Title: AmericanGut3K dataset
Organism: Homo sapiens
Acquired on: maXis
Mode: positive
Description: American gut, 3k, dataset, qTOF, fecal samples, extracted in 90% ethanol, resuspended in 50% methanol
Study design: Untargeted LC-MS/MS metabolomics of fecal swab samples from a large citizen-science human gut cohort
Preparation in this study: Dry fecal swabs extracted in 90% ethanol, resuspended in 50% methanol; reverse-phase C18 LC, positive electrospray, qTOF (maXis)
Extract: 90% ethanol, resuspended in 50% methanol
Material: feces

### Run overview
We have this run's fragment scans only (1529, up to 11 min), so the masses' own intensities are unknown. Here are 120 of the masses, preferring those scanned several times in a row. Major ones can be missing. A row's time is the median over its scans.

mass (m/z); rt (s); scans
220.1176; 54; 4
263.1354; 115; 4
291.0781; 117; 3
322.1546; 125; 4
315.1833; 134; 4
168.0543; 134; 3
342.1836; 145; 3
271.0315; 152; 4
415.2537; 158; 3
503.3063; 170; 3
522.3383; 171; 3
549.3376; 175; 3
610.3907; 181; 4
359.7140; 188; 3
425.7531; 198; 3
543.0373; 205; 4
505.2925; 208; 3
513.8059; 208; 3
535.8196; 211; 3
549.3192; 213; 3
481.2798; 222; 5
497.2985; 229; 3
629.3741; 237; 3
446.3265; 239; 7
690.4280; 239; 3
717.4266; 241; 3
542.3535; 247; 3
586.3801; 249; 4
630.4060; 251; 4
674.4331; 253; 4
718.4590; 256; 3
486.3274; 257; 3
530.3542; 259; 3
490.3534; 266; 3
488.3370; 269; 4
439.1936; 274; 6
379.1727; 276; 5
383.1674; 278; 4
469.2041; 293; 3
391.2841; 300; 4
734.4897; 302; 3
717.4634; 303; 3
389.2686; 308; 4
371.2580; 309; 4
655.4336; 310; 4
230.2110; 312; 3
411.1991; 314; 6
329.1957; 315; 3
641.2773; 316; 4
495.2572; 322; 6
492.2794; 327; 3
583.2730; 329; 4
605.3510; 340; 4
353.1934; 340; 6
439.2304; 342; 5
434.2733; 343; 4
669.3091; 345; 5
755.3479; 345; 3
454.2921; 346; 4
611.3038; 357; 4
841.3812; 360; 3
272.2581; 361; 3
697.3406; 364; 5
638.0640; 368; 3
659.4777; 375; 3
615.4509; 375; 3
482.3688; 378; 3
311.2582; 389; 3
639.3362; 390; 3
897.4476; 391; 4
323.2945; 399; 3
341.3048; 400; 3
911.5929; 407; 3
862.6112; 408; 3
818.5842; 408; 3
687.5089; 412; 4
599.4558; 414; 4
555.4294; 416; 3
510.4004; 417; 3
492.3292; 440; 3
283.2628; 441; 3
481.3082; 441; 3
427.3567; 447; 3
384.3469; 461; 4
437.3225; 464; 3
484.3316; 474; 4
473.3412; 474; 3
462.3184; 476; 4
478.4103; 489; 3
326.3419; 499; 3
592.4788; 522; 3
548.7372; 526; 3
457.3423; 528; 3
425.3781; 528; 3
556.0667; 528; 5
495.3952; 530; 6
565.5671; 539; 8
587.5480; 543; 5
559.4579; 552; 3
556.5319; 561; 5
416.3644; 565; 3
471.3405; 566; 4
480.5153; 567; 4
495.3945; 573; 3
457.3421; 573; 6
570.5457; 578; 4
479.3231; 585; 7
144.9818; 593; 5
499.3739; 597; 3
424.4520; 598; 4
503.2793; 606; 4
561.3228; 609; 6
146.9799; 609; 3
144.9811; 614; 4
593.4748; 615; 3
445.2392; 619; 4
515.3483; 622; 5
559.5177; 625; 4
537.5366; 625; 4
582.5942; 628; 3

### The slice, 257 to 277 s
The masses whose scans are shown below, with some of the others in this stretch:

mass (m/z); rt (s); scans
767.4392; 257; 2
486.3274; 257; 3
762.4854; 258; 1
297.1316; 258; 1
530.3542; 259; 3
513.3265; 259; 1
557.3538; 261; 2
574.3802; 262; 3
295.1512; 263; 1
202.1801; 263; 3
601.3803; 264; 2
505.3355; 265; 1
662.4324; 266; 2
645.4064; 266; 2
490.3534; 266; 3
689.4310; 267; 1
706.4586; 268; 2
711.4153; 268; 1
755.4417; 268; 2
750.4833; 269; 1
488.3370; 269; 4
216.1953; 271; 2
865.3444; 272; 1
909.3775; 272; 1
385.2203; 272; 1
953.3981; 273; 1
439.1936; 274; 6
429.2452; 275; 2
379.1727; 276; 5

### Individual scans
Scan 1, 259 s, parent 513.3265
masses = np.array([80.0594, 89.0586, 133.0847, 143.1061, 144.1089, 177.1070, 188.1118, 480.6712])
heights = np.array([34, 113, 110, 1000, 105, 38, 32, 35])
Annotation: Ion formula C24H49O11+; adduct and structure open. This scan alone may not settle the call.
Annotated peaks:
89.0586 = C4H9O2+
133.0847 = C6H13O3+
143.1061 = C8H15O2+

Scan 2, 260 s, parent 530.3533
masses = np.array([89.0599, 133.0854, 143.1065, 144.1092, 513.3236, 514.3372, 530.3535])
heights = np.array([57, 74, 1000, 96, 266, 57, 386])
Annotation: Likely CCCCCC(=O)OCCOCCOCCOCCOCCOCCOCCOCCOCCO (C24H48O11, [M+NH4]+). Likely class: Fatty Acyls.
Possible structures for C24H48O11 [M+NH4]+ (probability):
CCCCCC(=O)OCCOCCOCCOCCOCCOCCOCCOCCOCCO 0.71
not listed 0.29
Annotated peaks:
89.0599 = C4H9O2+ (*CCOCCO)
133.0854 = C6H13O3+ (*CCOCCOCCO)
143.1065 = C8H15O2+ (*CCOC(=O)CCCCC)
513.3236 = C24H49O11+ (NH3 lost)
530.3535 = precursor

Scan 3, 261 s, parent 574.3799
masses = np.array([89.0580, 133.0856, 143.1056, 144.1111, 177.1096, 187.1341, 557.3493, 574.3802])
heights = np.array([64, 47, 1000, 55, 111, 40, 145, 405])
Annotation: C26H56NO12+; most likely C26H52O12 as [M+NH4]+. No structure assigned. This scan alone may not settle the call.
Possible structures for C26H52O12 [M+NH4]+ (probability):
CCCCCC(=O)OCCOCCOCCOCCOCCOCCOCCOCCOCCOCCO 0.45
not listed 0.55
Annotated peaks:
133.0856 = C6H13O3+
143.1056 = C8H15O2+
557.3493 = C26H53O12+ (NH3 lost)
574.3802 = precursor

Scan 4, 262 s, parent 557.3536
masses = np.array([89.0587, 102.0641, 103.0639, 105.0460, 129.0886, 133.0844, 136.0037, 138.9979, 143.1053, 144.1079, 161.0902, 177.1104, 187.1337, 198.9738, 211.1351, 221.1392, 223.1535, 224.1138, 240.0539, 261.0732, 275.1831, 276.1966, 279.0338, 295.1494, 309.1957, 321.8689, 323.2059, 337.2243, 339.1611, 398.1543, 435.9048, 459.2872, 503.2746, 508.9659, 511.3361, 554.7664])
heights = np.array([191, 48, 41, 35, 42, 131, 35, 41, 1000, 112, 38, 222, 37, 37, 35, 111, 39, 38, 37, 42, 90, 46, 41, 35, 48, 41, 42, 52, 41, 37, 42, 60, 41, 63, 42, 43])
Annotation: Appears at about the same time as scan 3, and the two masses fit one molecule, C26H52O12, as [M+NH4]+ there and [M+H]+ here. That would make the ion C26H53O12+.

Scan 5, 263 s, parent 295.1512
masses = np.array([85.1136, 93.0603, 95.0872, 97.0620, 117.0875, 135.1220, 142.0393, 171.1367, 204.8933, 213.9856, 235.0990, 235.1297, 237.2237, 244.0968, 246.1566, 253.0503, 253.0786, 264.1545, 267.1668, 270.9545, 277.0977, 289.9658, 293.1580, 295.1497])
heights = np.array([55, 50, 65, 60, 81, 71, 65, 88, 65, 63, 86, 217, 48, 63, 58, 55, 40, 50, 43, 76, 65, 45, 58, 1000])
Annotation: Best ion formula, uncertain: C14H24NaO5+.

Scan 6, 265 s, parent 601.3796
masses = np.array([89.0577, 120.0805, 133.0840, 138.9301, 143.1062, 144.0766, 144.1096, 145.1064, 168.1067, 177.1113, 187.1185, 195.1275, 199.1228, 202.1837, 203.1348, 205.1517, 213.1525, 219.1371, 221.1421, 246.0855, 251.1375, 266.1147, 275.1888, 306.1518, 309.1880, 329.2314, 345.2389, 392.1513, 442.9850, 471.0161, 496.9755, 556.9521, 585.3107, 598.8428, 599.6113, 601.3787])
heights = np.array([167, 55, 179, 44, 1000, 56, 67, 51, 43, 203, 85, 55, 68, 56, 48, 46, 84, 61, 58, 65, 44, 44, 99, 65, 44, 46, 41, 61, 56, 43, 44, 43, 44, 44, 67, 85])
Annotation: Ion formula C28H57O13+; adduct and structure open. This scan alone may not settle the call.
Annotated peaks:
143.1062 = C8H15O2+
177.1113 = C8H17O4+
219.1371 = C14H19O2+
329.2314 = C18H33O5+
601.3787 = precursor

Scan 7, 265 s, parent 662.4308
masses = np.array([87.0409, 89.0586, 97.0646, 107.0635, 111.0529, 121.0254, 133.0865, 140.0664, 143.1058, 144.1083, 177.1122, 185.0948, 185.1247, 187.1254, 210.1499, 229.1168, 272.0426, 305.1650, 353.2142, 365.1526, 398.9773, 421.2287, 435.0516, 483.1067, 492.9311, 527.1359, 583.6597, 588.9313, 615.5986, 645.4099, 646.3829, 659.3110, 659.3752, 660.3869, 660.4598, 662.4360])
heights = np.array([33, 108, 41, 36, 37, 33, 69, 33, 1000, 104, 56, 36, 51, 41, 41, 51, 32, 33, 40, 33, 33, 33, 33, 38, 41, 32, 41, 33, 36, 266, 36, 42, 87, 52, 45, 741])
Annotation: By mass alone: 133.0865 C6H13O3+, 89.0586 C4H9O2+.

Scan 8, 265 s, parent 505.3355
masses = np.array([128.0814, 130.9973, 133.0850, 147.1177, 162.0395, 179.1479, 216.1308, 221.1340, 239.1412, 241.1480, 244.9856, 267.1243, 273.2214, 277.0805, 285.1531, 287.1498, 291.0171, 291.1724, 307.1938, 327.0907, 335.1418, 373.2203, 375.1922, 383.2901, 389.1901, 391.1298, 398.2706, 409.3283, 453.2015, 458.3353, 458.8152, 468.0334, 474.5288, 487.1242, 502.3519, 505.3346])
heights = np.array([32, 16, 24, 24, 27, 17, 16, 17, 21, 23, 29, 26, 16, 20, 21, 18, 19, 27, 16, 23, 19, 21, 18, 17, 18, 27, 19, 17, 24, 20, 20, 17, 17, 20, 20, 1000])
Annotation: Best ion formula, uncertain: C26H49O9+. This scan alone may not settle the call.

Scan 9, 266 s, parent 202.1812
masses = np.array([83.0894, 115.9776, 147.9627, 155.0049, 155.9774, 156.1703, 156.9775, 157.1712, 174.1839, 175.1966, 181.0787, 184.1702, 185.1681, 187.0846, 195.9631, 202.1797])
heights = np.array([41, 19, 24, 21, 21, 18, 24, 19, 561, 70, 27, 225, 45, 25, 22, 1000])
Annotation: C11H24NO2+; most likely C11H23NO2 as [M+H]+. No structure assigned. This scan alone may not settle the call.
Annotated peaks:
174.1839 = C10H24NO+ (CO lost)
184.1702 = C11H22NO+ (H2O lost)
202.1797 = precursor

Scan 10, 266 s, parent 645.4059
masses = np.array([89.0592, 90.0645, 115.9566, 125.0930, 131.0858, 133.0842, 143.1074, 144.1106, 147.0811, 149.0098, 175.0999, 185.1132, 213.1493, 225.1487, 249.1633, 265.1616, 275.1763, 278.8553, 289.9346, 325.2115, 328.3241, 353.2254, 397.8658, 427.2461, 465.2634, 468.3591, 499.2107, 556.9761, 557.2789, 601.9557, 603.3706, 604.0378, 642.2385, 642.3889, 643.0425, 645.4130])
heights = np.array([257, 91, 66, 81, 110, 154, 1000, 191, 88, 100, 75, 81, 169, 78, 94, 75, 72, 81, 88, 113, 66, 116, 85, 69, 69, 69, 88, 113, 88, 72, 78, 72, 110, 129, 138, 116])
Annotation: Best ion formula, uncertain: C30H61O14+.
Annotated peaks:
89.0592 = C4H9O2+
131.0858 = C10H11+
143.1074 = C8H15O2+
147.0811 = C10H11O+
213.1493 = C12H21O3+
225.1487 = C13H21O3+
249.1633 = C19H21+
353.2254 = C27H29+

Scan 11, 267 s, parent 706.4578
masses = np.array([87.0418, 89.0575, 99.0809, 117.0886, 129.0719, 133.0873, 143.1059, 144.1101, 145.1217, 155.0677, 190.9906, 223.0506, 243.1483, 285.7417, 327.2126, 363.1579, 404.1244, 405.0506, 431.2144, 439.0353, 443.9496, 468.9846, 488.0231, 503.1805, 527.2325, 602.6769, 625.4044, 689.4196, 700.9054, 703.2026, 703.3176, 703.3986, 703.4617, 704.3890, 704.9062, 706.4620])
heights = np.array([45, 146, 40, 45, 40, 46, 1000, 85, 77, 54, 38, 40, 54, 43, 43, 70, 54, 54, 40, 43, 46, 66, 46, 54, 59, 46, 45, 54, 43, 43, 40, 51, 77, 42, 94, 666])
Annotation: Best ion formula, uncertain: C32H68NO15+. This scan alone may not settle the call.
Annotated peaks:
99.0809 = C6H11O+
143.1059 = C8H15O2+
145.1217 = C8H17O2+
363.1579 = C23H23O4+
706.4620 = precursor

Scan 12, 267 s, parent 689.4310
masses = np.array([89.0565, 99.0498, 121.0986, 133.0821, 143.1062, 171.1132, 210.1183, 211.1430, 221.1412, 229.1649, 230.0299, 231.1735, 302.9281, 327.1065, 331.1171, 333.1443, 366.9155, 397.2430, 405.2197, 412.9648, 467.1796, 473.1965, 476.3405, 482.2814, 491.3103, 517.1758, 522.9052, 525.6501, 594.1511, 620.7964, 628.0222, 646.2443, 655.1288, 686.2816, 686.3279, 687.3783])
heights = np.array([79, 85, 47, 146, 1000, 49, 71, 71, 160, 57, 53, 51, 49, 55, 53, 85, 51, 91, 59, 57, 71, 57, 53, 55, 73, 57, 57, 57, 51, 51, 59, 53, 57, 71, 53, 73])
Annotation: Best ion formula, uncertain: C32H65O15+. Another ion of the same compound would help confirm this.
Annotated peaks:
143.1062 = C8H15O2+
231.1735 = C16H23O+
327.1065 = C15H19O8+
331.1171 = C18H19O6+
397.2430 = C18H37O9+

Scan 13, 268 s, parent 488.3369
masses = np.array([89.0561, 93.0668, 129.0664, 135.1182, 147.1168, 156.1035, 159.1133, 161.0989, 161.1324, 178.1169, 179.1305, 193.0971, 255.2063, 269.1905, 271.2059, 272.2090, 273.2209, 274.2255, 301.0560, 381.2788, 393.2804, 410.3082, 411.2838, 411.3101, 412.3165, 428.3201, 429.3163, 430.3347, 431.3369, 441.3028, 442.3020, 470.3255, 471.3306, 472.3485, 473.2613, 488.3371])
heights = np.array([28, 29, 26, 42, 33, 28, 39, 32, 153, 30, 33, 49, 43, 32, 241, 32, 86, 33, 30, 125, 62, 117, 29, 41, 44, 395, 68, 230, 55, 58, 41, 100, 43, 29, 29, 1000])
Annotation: Ion formula C29H46NO5+; adduct and structure open. This scan alone may not settle the call.

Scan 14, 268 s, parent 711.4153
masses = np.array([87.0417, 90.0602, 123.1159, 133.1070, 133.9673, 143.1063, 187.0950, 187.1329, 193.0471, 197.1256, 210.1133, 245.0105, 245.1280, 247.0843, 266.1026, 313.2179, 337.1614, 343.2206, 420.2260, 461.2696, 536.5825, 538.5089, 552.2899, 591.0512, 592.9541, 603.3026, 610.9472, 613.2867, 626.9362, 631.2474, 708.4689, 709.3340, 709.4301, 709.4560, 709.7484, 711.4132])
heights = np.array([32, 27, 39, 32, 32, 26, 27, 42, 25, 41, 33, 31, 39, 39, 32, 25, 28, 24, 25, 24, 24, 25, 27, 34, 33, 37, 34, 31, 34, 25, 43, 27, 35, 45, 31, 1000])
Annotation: Best ion formula, uncertain: C32H64NaO15+. Another ion of the same compound would help confirm this.

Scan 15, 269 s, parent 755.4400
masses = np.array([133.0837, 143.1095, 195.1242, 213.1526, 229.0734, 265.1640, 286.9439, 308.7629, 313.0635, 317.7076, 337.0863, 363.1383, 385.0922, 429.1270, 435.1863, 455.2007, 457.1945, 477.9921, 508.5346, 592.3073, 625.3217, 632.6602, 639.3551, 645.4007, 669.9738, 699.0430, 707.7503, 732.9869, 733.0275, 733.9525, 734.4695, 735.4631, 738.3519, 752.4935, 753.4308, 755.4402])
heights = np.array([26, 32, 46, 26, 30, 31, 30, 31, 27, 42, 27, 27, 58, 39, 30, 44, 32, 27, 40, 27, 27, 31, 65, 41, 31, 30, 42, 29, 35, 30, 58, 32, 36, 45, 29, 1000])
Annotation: Best ion formula, uncertain: C34H68NaO16+. Another ion of the same compound would help confirm this.

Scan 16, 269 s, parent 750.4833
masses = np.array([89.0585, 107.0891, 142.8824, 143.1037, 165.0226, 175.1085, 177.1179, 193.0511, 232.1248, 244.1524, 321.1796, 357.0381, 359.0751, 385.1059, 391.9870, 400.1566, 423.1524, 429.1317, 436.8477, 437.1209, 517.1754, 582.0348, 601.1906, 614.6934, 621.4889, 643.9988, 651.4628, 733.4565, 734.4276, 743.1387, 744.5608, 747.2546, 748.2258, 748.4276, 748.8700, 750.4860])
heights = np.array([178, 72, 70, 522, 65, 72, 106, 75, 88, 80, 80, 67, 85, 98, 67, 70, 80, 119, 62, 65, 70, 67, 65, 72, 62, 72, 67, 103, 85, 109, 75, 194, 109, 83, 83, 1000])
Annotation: Best ion formula, uncertain: C34H72NO16+. This scan alone may not settle the call.

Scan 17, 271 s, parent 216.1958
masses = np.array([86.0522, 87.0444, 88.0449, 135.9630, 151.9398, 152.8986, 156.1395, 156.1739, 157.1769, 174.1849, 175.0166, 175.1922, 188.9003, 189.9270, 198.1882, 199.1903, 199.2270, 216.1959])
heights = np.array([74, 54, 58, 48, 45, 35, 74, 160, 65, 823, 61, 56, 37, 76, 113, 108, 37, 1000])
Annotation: C12H26NO2+; most likely C12H25NO2 as [M+H]+. No structure assigned. This scan alone may not settle the call.
Possible structures for C12H25NO2 [M+H]+ (probability):
CC(=O)NCCCCCCCCCCO (in silico) 0.13
CCCCCCCCN(CCO)C(C)=O (in silico) 0.04
not listed 0.83
Annotated peaks:
87.0444 = C4H7O2+
156.1739 = C10H22N+ (C2H4O2 lost)
174.1849 = C10H24NO+ (C2H2O lost)
216.1959 = precursor

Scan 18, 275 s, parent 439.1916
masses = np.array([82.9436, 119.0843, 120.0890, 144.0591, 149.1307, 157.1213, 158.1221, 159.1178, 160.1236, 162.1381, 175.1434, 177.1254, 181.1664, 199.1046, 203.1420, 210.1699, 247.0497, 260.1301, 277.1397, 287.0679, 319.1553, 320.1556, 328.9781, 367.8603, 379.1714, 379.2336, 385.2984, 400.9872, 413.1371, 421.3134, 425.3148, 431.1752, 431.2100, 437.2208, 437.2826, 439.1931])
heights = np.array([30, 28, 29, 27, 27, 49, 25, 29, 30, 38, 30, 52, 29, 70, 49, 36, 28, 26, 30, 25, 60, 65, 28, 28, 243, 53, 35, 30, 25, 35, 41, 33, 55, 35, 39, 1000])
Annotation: Ion formula C20H32NaO9+; adduct and structure open. This scan alone may not settle the call.

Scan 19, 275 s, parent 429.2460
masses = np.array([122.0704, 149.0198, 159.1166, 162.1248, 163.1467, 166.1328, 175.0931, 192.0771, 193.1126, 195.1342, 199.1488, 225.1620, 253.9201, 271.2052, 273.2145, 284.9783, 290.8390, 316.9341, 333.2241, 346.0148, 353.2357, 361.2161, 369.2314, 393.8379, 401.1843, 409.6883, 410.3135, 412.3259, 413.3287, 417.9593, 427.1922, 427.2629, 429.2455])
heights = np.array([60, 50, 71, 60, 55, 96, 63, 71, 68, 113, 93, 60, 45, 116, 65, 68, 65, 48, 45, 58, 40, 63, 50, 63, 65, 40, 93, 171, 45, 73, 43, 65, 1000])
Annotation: By mass alone: 159.1166 C12H15+, 122.0704 C6H8N3+.

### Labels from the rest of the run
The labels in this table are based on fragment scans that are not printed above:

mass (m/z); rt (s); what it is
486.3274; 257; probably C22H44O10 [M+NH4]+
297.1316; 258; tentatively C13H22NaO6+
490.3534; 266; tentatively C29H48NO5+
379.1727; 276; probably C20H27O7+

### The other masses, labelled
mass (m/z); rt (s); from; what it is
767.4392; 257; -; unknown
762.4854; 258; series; probably a PEG-type polymer or detergent, in a series 44.026 Da apart in neutral mass
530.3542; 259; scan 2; likely CCCCCC(=O)OCCOCCOCCOCCOCCOCCOCCOCCOCCO, C24H48O11 [M+NH4]+, usually a lab contaminant
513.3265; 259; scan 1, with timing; probably [M+H]+ of the molecule that gives 530.3542 (likely CCCCCC(=O)OCCOCCOCCOCCOCCOCCOCCOCCOCCO), usually a lab contaminant
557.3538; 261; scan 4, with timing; probably [M+H]+ of the molecule that gives 574.3802 (C26H52O12)
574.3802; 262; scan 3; probably C26H52O12 [M+NH4]+
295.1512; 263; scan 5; tentatively C14H24NaO5+
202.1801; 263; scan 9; probably C11H23NO2 [M+H]+
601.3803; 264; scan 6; probably C28H57O13+, in a PEG-type series, so probably a contaminant
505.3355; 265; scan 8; tentatively C26H49O9+
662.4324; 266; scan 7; unknown
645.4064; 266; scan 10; tentatively C30H61O14+, in a PEG-type series, so probably a contaminant
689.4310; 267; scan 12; tentatively C32H65O15+, in a PEG-type series, so probably a contaminant
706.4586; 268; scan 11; tentatively C32H68NO15+
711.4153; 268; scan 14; tentatively C32H64NaO15+
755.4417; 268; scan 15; tentatively C34H68NaO16+
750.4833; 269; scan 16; tentatively C34H72NO16+
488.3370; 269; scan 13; probably C29H46NO5+
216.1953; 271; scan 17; probably C12H25NO2 [M+H]+
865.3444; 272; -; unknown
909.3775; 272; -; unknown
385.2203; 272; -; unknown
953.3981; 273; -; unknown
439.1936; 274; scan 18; probably C20H32NaO9+
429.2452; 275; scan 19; unknown

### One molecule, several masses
- At 259 s, 2 masses probably come from one molecule, likely CCCCCC(=O)OCCOCCOCCOCCOCCOCCOCCOCCOCCO (C24H48O11), usually a lab contaminant: 530.3542 [M+NH4]+ and 513.3265 [M+H]+.
- At 262 s, 2 masses probably come from one molecule, C26H52O12: 574.3802 [M+NH4]+ and 557.3538 [M+H]+.